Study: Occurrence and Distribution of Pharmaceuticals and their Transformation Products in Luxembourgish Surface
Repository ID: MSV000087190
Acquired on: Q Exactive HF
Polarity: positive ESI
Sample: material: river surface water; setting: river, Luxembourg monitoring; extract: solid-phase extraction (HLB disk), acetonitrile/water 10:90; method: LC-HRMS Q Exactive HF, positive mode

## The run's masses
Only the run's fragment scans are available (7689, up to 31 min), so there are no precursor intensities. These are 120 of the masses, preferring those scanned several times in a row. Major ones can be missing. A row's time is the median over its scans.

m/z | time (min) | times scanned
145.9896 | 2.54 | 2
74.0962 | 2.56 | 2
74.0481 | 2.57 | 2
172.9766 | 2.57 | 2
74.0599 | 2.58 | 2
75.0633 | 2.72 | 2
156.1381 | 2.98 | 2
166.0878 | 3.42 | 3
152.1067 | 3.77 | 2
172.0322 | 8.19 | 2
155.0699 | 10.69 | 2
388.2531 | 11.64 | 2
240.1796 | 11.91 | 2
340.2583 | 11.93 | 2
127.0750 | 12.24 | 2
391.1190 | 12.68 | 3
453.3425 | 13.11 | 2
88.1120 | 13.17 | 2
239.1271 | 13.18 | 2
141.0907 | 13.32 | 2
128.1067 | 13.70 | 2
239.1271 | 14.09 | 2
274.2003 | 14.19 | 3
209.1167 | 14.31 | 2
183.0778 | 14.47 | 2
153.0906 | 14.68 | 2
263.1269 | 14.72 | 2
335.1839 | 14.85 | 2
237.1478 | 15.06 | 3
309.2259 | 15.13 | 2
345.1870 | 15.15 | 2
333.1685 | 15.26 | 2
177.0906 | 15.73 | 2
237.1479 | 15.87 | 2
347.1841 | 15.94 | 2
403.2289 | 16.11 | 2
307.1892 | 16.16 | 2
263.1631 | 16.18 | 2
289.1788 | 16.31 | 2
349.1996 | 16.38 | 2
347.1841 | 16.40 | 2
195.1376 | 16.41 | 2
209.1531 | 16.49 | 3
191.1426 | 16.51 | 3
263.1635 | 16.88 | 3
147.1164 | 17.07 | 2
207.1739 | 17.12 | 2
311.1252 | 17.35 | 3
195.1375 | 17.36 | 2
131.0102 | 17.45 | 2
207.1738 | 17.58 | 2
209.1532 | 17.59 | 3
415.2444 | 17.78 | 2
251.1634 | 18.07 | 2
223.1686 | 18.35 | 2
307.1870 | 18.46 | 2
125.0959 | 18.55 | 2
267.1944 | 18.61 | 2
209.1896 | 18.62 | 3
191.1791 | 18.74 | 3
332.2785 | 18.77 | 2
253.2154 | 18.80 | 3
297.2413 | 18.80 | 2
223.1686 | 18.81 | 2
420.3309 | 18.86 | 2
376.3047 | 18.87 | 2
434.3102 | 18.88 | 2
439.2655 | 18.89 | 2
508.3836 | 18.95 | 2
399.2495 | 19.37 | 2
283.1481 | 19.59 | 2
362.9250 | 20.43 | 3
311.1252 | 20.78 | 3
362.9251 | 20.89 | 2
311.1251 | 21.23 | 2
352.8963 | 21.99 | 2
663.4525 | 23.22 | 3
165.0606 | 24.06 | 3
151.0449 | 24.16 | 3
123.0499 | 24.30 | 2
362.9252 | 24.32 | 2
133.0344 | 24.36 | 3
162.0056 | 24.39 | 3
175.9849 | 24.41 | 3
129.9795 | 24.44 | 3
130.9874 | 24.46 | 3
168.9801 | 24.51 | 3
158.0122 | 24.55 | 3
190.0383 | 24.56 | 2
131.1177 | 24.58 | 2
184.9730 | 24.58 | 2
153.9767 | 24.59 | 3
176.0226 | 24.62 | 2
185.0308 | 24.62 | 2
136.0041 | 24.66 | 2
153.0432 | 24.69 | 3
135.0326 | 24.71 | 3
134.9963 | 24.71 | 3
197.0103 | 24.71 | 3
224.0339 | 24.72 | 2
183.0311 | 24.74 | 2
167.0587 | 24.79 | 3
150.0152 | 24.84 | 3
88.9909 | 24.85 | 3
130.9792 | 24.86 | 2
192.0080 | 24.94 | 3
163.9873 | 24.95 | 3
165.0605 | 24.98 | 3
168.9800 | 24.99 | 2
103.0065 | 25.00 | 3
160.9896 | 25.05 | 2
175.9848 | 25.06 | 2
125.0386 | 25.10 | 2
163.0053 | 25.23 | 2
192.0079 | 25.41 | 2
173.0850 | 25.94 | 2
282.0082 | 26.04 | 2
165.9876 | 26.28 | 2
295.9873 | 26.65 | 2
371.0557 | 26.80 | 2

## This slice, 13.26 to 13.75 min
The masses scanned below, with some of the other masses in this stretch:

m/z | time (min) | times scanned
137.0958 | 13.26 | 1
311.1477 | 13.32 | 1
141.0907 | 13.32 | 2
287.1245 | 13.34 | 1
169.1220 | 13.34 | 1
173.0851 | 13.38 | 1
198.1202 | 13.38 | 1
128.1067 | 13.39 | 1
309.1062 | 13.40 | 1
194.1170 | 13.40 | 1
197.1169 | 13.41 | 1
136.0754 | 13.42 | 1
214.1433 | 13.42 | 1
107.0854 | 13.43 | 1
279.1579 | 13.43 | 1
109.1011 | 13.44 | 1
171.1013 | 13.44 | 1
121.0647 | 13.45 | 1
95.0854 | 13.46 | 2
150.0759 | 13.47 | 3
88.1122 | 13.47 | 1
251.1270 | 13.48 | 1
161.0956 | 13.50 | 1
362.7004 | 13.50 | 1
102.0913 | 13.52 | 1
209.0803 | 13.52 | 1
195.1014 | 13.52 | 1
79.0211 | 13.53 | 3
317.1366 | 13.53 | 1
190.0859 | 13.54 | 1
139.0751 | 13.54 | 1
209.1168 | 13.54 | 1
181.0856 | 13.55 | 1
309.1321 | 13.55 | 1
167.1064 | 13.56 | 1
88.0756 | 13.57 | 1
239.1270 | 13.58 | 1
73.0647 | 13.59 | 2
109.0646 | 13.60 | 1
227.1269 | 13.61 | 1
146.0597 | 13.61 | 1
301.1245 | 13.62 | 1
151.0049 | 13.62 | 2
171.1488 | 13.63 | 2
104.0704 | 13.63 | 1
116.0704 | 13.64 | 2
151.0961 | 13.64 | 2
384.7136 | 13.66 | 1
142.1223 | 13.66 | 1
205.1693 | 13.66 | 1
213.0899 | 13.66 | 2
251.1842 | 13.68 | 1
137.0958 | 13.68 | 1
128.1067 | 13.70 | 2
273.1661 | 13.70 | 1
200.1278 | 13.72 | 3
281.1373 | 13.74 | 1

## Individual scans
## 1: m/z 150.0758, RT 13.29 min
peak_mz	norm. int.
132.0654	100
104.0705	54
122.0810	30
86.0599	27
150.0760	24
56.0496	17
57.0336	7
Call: Likely formula C5H11NO4 ([M+H]+, ion C5H12NO4+).
Possible structures for C5H11NO4 [M+H]+ (probability):
- 48% N-[1,3-dihydroxy-2-(hydroxymethyl)propan-2-yl]formamide, O=CNC(CO)(CO)CO
- 10% N-(2,3,4-trihydroxybutyl)formamide, O=CNCC(O)C(O)CO
- 42% not listed
Annotated peaks:
- 150.0760 = precursor
- 132.0654 = C5H10NO3+ (H2O lost)
- 122.0810 = C4H12NO3+ (CO lost)
- 104.0705 = C4H10NO2+ (CH2O2 lost)
- 86.0599 = C4H8NO+ (CH2O2 + H2O lost)
- 57.0336 = C3H5O+ (C2H7NO3 lost)
- 56.0496 = C3H6N+ (C2H6O4 lost)

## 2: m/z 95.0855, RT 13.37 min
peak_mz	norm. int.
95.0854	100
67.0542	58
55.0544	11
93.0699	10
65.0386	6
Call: Composition C7H11+; not identified further.
Annotated peaks:
- 95.0854 = precursor
- 67.0542 = C5H7+ (C2H4 lost)
- 65.0386 = C5H5+ (C2H6 lost)
- 55.0544 = C4H7+ (C3H4 lost)

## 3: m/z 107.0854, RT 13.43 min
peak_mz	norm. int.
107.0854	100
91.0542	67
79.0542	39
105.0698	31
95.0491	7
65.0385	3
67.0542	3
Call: Composition C8H11+; not identified further. May be an in-source fragment.
Annotated peaks:
- 107.0854 = precursor
- 91.0542 = C7H7+ (CH4 lost)
- 79.0542 = C6H7+ (C2H4 lost)
- 67.0542 = C5H7+ (C3H4 lost)
- 65.0385 = C5H5+ (C3H6 lost)

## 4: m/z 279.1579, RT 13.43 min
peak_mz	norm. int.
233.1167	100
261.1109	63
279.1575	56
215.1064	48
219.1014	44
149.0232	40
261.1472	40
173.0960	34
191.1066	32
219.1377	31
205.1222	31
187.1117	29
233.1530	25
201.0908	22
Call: Likely formula C16H22O4 ([M+H]+, ion C16H23O4+).
Annotated peaks:
- 279.1575 = precursor
- 261.1472 = C16H21O3+ (H2O lost)
- 233.1530 = C15H21O2+ (CH2O2 lost)
- 233.1167 = C14H17O3+ (C2H6O lost)
- 219.1377 = C14H19O2+ (C2H4O2 lost)
- 219.1014 = C13H15O3+ (C3H8O lost)
- 215.1064 = C14H15O2+
- 205.1222 = C13H17O2+ (C3H6O2 lost)
- 201.0908 = C13H13O2+
- 191.1066 = C12H15O2+ (C4H8O2 lost)
- 187.1117 = C13H15O+ (C3H8O3 lost)
- 173.0960 = C12H13O+
- 149.0232 = C8H5O3+

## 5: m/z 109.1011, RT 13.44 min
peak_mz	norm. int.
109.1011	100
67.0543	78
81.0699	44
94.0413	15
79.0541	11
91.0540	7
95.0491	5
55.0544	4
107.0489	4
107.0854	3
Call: Composition C8H13+; not identified further.
Annotated peaks:
- 109.1011 = precursor
- 81.0699 = C6H9+ (C2H4 lost)
- 79.0541 = C6H7+ (C2H6 lost)
- 67.0543 = C5H7+ (C3H6 lost)
- 55.0544 = C4H7+ (C4H6 lost)

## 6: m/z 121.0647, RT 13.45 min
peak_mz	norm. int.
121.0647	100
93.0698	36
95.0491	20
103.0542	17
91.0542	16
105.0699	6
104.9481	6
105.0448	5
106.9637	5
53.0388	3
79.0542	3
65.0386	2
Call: Composition C8H9O+; not identified further. May be an in-source fragment.
Annotated peaks:
- 121.0647 = precursor
- 103.0542 = C8H7+ (H2O lost)
- 95.0491 = C6H7O+ (C2H2 lost)
- 93.0698 = C7H9+ (CO lost)
- 91.0542 = C7H7+ (CH2O lost)
- 79.0542 = C6H7+ (C2H2O lost)
- 65.0386 = C5H5+ (C3H4O lost)
- 53.0388 = C4H5+ (C4H4O lost)

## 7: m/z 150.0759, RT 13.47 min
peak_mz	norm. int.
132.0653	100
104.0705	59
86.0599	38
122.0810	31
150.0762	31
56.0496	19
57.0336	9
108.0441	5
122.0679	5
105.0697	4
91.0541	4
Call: Likely formula C5H11NO4 ([M+H]+, ion C5H12NO4+).
Possible structures for C5H11NO4 [M+H]+ (probability):
- 48% N-[1,3-dihydroxy-2-(hydroxymethyl)propan-2-yl]formamide, O=CNC(CO)(CO)CO
- 10% N-(2,3,4-trihydroxybutyl)formamide, O=CNCC(O)C(O)CO
- 42% not listed
Annotated peaks:
- 150.0762 = precursor
- 132.0653 = C5H10NO3+ (H2O lost)
- 122.0810 = C4H12NO3+ (CO lost)
- 104.0705 = C4H10NO2+ (CH2O2 lost)
- 86.0599 = C4H8NO+ (CH2O2 + H2O lost)
- 57.0336 = C3H5O+ (C2H7NO3 lost)
- 56.0496 = C3H6N+ (C2H6O4 lost)

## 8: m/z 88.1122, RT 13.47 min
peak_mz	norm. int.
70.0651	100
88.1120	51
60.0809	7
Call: Composition C5H14N+; not identified further.

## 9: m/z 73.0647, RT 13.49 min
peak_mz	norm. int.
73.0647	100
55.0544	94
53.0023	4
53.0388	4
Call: Likely formula C4H8O ([M+H]+, ion C4H9O+).
Possible structures for C4H8O [M+H]+ (probability):
- 47% Butanone, CCC(C)=O
- 11% 2-methylpropanal, CC(C)C=O
- 42% not listed
Annotated peaks:
- 73.0647 = precursor
- 55.0544 = C4H7+ (H2O lost)

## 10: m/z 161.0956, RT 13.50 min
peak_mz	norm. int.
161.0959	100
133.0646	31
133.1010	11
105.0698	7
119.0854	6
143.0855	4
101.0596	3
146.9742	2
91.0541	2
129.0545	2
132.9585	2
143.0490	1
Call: Composition C11H13O+; not identified further.
Annotated peaks:
- 161.0959 = precursor
- 143.0855 = C11H11+ (H2O lost)
- 133.1010 = C10H13+ (CO lost)
- 133.0646 = C9H9O+ (C2H4 lost)
- 119.0854 = C9H11+ (C2H2O lost)
- 105.0698 = C8H9+ (C3H4O lost)
- 91.0541 = C7H7+ (C4H6O lost)

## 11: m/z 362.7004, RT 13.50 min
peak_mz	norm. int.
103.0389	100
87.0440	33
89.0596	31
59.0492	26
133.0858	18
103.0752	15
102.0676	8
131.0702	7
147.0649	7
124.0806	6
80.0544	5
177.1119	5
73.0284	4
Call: Small ions: 133.0858 C6H13O3+, 131.0702 C6H11O3+, 103.0752 C5H11O2+, 103.0389 C4H7O3+, 89.0596 C4H9O2+, 87.0440 C4H7O2+, 59.0492 C3H7O+. Commonly read as 133.0858 (polyethylene glycol unit), 89.0596 (polyethylene glycol unit), though other structures fit.

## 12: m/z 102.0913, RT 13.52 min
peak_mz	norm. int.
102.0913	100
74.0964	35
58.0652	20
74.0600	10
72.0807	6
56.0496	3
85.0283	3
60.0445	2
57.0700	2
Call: Composition C5H12NO+; not identified further.
Annotated peaks:
- 102.0913 = precursor
- 74.0964 = C4H12N+ (CO lost)
- 74.0600 = C3H8NO+ (C2H4 lost)
- 72.0807 = C4H10N+ (CH2O lost)
- 60.0445 = C2H6NO+ (C3H6 lost)
- 58.0652 = C3H8N+ (C2H4O lost)
- 57.0700 = C4H9+ (CH3NO lost)
- 56.0496 = C3H6N+ (C2H6O lost)

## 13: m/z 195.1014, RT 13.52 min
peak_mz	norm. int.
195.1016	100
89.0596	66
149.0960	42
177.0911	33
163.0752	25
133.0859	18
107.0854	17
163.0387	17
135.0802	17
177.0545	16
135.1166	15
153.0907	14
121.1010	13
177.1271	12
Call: Composition C11H15O3+; not identified further.
Annotated peaks:
- 195.1016 = precursor
- 177.0911 = C11H13O2+ (H2O lost)
- 163.0752 = C10H11O2+ (CH4O lost)
- 153.0907 = C9H13O2+ (C2H2O lost)
- 149.0960 = C10H13O+ (CH2O2 lost)
- 135.0802 = C9H11O+ (C2H4O2 lost)
- 121.1010 = C9H13+ (C2H2O3 lost)
- 107.0854 = C8H11+ (C3H4O3 lost)

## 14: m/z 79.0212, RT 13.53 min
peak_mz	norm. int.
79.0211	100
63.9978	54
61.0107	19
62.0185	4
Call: [M+H]+ of C2H6OS: Dimethyl sulfoxide, C[S+](C)[O-].
Possible structures for C2H6OS [M+H]+ (probability):
- 90% Dimethyl sulfoxide, C[S+](C)[O-]
- 10% not listed
Annotated peaks:
- 79.0211 = precursor
- 61.0107 = C2H5S+ (H2O lost)

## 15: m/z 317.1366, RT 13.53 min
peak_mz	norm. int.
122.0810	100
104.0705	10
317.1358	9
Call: Tentative formulas, best first: C12H22N4O4P+ 0.62. The first would be C12H21N4O4P as [M+H]+. Small ions: 122.0810 C4H12NO3+, 104.0705 C4H10NO2+.

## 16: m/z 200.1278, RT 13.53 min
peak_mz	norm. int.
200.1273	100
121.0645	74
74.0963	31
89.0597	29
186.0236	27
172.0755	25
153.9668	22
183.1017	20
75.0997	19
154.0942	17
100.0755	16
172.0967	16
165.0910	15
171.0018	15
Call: Composition C10H18NO3+; not identified further. This scan alone may not settle the call.
Annotated peaks:
- 200.1273 = precursor
- 183.1017 = C10H15O3+ (NH3 lost)
- 172.0967 = C8H14NO3+ (C2H4 lost)
- 165.0910 = C10H13O2+ (H2O + NH3 lost)
- 121.0645 = C8H9O+
- 89.0597 = C4H9O2+

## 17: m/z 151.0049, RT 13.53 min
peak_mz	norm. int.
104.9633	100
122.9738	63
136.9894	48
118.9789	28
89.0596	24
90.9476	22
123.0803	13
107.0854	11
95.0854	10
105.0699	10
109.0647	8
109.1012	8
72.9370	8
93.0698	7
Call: Reads as inorganic or metal-containing ion.

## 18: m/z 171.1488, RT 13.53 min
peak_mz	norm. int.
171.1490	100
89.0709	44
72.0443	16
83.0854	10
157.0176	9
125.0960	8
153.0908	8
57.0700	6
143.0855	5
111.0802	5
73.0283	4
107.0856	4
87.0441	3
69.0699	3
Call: Tentatively 3-Cyclohexyl-1,1-dimethylurea, CN(C)C(=O)NC1CCCCC1 or a related isomer (C9H18N2O, [M+H]+).
Possible structures for C9H18N2O [M+H]+ (probability):
- 29% 3-Cyclohexyl-1,1-dimethylurea, CN(C)C(=O)NC1CCCCC1
- 71% not listed
Annotated peaks:
- 171.1490 = precursor
- 125.0960 = C8H13O+ (CH6N2 lost)
- 111.0802 = C7H11O+ (C2H8N2 lost)
- 107.0856 = C8H11+
- 89.0709 = C3H9N2O+ (C6H10 lost)
- 83.0854 = C6H11+ (C3H8N2O lost)
- 72.0443 = C3H6NO+ (C6H13N lost)
- 69.0699 = C5H9+
- 57.0700 = C4H9+

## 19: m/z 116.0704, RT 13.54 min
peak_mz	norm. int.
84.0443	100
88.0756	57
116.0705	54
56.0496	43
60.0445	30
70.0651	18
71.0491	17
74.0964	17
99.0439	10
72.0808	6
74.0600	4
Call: Composition C5H10NO2+; not identified further.
Annotated peaks:
- 116.0705 = precursor
- 99.0439 = C5H7O2+ (NH3 lost)
- 88.0756 = C4H10NO+ (CO lost)
- 84.0443 = C4H6NO+ (CH4O lost)
- 74.0600 = C3H8NO+ (C2H2O lost)
- 72.0808 = C4H10N+ (CO2 lost)
- 71.0491 = C4H7O+ (CH3NO lost)
- 70.0651 = C4H8N+ (CH2O2 lost)
- 60.0445 = C2H6NO+ (C3H4O lost)
- 56.0496 = C3H6N+ (C2H4O2 lost)

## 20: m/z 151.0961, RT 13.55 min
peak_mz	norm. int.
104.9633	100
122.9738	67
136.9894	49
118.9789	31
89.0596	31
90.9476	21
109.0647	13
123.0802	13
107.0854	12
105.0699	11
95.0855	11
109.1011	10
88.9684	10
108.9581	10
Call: Likely formula C6H14O4 ([M+H]+, ion C6H15O4+). Some main peaks are unassigned, so the spectrum may be mixed.

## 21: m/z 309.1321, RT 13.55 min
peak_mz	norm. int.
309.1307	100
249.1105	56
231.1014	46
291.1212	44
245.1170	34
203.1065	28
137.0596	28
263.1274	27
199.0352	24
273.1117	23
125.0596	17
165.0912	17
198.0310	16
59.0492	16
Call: Best ion formula, uncertain: C14H22NaO6+. This ion alone may not settle the call.
Annotated peaks:
- 309.1307 = precursor
- 291.1212 = C14H20NaO5+ (H2O lost)
- 249.1105 = C12H18NaO4+ (C2H4O2 lost)
- 231.1014 = C14H15O3+
- 203.1065 = C13H15O2+
- 165.0912 = C10H13O2+
- 137.0596 = C8H9O2+
- 125.0596 = C7H9O2+
- 59.0492 = C3H7O+

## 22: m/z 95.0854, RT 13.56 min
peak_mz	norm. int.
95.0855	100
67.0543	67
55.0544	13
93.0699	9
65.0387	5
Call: Composition C7H11+; not identified further.
Annotated peaks:
- 95.0855 = precursor
- 67.0543 = C5H7+ (C2H4 lost)
- 65.0387 = C5H5+ (C2H6 lost)
- 55.0544 = C4H7+ (C3H4 lost)

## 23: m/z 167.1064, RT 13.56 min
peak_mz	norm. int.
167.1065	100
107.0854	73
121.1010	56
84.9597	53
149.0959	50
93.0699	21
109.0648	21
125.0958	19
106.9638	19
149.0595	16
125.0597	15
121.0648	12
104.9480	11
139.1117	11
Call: Composition C10H15O2+; not identified further.
Annotated peaks:
- 167.1065 = precursor
- 149.0959 = C10H13O+ (H2O lost)
- 139.1117 = C9H15O+ (CO lost)
- 125.0958 = C8H13O+ (C2H2O lost)
- 125.0597 = C7H9O2+ (C3H6 lost)
- 121.1010 = C9H13+ (CH2O2 lost)
- 121.0648 = C8H9O+ (C2H6O lost)
- 109.0648 = C7H9O+ (C3H6O lost)
- 107.0854 = C8H11+ (C2H4O2 lost)
- 93.0699 = C7H9+ (C3H6O2 lost)

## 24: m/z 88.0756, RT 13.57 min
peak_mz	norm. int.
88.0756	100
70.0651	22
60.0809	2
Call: Likely formula C4H9NO ([M+H]+, ion C4H10NO+).
Possible structures for C4H9NO [M+H]+ (probability):
- 11% Morpholine, C1COCCN1
- 6% 2-(1-Aziridinyl)ethanol, OCCN1CC1
- 83% not listed
Annotated peaks:
- 88.0756 = precursor
- 70.0651 = C4H8N+ (H2O lost)
- 60.0809 = C3H10N+ (CO lost)

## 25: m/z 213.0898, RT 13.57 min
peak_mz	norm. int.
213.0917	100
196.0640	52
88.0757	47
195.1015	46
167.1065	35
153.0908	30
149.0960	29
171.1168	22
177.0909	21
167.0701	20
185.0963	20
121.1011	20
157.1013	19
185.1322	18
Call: Mass differences fit NH3 to 196.0640. Small ions: 157.1013 C12H13+, 149.0960 C10H13O+, 121.1011 C9H13+, 88.0757 C4H10NO+.

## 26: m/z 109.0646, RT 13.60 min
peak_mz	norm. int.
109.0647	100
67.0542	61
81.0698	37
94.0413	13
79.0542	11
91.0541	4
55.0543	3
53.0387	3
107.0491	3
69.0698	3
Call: Composition C7H9O+; not identified further.
Annotated peaks:
- 109.0647 = precursor
- 94.0413 = C6H6O+•
- 91.0541 = C7H7+ (H2O lost)
- 81.0698 = C6H9+ (CO lost)
- 79.0542 = C6H7+ (CH2O lost)
- 67.0542 = C5H7+ (C2H2O lost)
- 55.0543 = C4H7+ (C3H2O lost)
- 53.0387 = C4H5+ (C3H4O lost)

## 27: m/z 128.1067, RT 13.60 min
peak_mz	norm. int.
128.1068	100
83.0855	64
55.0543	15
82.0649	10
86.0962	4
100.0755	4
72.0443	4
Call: Composition C7H14NO+; not identified further.
Annotated peaks:
- 128.1068 = precursor
- 100.0755 = C5H10NO+ (C2H4 lost)
- 86.0962 = C5H12N+ (C2H2O lost)
- 83.0855 = C6H11+ (CH3NO lost)
- 82.0649 = C5H8N+ (C2H6O lost)
- 72.0443 = C3H6NO+ (C4H8 lost)
- 55.0543 = C4H7+ (C3H7NO lost)

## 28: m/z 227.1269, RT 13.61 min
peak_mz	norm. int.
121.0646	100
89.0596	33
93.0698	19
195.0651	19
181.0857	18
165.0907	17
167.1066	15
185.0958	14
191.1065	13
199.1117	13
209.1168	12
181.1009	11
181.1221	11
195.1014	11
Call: Tentatively 2-[2-(2-phenoxyethoxy)ethoxy]ethanol, OCCOCCOCCOc1ccccc1 (C12H18O4, [M+H]+).
Possible structures for C12H18O4 [M+H]+ (probability):
- 55% 2-[2-(2-phenoxyethoxy)ethoxy]ethanol, OCCOCCOCCOc1ccccc1
- 5% 2-[1-(2-phenoxyethoxy)ethoxy]ethanol, CC(OCCO)OCCOc1ccccc1
- 40% not listed
Annotated peaks:
- 209.1168 = C12H17O3+ (H2O lost)
- 195.1014 = C11H15O3+ (CH4O lost)
- 191.1065 = C12H15O2+ (2 H2O lost)
- 181.1221 = C11H17O2+ (CH2O2 lost)
- 181.0857 = C10H13O3+ (C2H6O lost)
- 167.1066 = C10H15O2+ (C2H4O2 lost)
- 165.0907 = C10H13O2+ (C2H6O2 lost)
- 121.0646 = C8H9O+
- 93.0698 = C7H9+
- 89.0596 = C4H9O2+

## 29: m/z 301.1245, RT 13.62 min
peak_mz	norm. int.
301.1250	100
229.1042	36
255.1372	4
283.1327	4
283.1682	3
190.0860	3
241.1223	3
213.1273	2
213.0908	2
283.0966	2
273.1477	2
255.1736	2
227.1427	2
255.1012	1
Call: Tentative formulas, best first: C18H21O2S+ 0.49.

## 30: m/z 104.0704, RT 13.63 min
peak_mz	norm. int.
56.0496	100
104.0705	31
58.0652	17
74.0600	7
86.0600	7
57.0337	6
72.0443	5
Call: Composition C4H10NO2+; not identified further. May be an in-source fragment.
Annotated peaks:
- 104.0705 = precursor
- 86.0600 = C4H8NO+ (H2O lost)
- 74.0600 = C3H8NO+ (CH2O lost)
- 72.0443 = C3H6NO+ (CH4O lost)
- 58.0652 = C3H8N+ (CH2O2 lost)
- 57.0337 = C3H5O+ (CH5NO lost)
- 56.0496 = C3H6N+ (CH4O2 lost)

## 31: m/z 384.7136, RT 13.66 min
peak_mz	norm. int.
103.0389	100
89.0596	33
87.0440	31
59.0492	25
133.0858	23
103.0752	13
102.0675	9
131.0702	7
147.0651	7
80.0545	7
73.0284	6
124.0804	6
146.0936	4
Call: Small ions: 147.0651 C6H11O4+, 133.0858 C6H13O3+, 131.0702 C6H11O3+, 103.0752 C5H11O2+, 103.0389 C4H7O3+, 89.0596 C4H9O2+, 87.0440 C4H7O2+, 73.0284 C3H5O2+, 59.0492 C3H7O+. Commonly read as 133.0858 (polyethylene glycol unit), 89.0596 (polyethylene glycol unit), though other structures fit.

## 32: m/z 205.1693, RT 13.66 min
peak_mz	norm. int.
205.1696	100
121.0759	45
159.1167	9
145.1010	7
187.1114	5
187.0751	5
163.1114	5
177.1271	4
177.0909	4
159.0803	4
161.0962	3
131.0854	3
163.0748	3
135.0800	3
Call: Best ion formula, uncertain: C13H21N2+.
Annotated peaks:
- 205.1696 = precursor
- 159.1167 = C12H15+ (CH6N2 lost)
- 145.1010 = C11H13+ (C2H8N2 lost)
- 131.0854 = C10H11+ (C3H10N2 lost)
- 121.0759 = C7H9N2+ (C6H12 lost)

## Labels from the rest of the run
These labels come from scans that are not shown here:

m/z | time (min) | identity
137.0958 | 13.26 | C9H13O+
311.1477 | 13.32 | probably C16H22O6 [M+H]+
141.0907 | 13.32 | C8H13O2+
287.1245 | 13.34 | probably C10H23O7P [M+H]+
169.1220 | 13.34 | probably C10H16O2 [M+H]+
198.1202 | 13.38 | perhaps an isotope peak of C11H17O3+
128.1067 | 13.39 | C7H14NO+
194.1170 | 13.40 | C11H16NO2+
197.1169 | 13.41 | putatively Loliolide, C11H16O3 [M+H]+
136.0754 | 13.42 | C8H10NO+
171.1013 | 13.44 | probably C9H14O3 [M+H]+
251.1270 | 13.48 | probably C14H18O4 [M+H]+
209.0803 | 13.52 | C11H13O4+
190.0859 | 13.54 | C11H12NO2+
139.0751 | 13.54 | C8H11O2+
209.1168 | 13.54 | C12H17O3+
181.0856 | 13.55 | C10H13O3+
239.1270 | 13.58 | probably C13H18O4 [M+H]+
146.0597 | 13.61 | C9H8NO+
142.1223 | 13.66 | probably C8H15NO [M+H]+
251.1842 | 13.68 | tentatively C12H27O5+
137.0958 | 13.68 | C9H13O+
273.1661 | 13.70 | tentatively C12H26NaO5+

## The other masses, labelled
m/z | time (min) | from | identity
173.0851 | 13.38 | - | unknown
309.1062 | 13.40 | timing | probably [M+Na]+ of the molecule that gives 287.1245 (C10H23O7P)
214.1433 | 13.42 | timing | probably [M+NH4]+ of the molecule that gives 197.1169 (putatively Loliolide)
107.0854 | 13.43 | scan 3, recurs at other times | C8H11+ (perhaps background, or a peak's tail)
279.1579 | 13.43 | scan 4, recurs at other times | probably C16H22O4 [M+H]+ (perhaps background, or a peak's tail)
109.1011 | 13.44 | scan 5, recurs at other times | C8H13+ (perhaps background, or a peak's tail)
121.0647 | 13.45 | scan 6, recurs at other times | C8H9O+ (perhaps background, or a peak's tail)
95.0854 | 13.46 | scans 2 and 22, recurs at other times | C7H11+ (perhaps background, or a peak's tail)
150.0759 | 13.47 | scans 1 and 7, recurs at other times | probably C5H11NO4 [M+H]+ (perhaps background, or a peak's tail)
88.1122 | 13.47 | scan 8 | probably C5H14N+
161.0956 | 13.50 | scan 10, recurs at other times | C11H13O+ (perhaps background, or a peak's tail)
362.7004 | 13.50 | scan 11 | unknown
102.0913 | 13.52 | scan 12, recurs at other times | C5H12NO+ (perhaps background, or a peak's tail)
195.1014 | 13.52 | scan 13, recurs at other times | C11H15O3+ (perhaps background, or a peak's tail)
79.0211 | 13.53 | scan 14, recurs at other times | Dimethyl sulfoxide, C2H6OS [M+H]+, usually a lab contaminant (perhaps background, or a peak's tail)
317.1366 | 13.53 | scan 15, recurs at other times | unknown (perhaps background, or a peak's tail)
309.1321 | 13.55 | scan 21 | tentatively C14H22NaO6+
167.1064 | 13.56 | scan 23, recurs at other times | C10H15O2+ (perhaps background, or a peak's tail)
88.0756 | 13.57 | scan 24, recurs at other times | probably C4H9NO [M+H]+ (perhaps background, or a peak's tail)
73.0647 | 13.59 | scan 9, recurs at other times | probably C4H8O [M+H]+ (perhaps background, or a peak's tail)
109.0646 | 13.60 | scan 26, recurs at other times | C7H9O+ (perhaps background, or a peak's tail)
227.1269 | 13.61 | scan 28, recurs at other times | tentatively 2-[2-(2-phenoxyethoxy)ethoxy]ethanol, C12H18O4 [M+H]+, usually a lab contaminant (perhaps background, or a peak's tail)
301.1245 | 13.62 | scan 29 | unknown
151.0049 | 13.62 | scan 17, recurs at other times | probably an inorganic or metal-containing ion (perhaps background, or a peak's tail)
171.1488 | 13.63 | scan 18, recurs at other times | tentatively 3-Cyclohexyl-1,1-dimethylurea or an isomer, C9H18N2O [M+H]+ (perhaps background, or a peak's tail)
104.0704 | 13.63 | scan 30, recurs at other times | C4H10NO2+ (perhaps background, or a peak's tail)
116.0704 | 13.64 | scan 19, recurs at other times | C5H10NO2+ (perhaps background, or a peak's tail)
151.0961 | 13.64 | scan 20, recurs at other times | probably C6H14O4 [M+H]+ (the spectrum may be mixed) (perhaps background, or a peak's tail)
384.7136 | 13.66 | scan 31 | unknown
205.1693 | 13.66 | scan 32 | tentatively C13H21N2+
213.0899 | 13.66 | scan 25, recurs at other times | unknown (perhaps background, or a peak's tail)
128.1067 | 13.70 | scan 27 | C7H14NO+
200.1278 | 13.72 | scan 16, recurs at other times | probably C10H18NO3+ (perhaps background, or a peak's tail)
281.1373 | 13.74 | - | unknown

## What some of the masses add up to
- At 13.34 min, 2 masses probably come from one molecule, C10H23O7P: 287.1245 [M+H]+ and 309.1062 [M+Na]+.
- At 13.41 min, 2 masses probably come from one molecule, putatively Loliolide (C11H16O3): 197.1169 [M+H]+ and 214.1433 [M+NH4]+.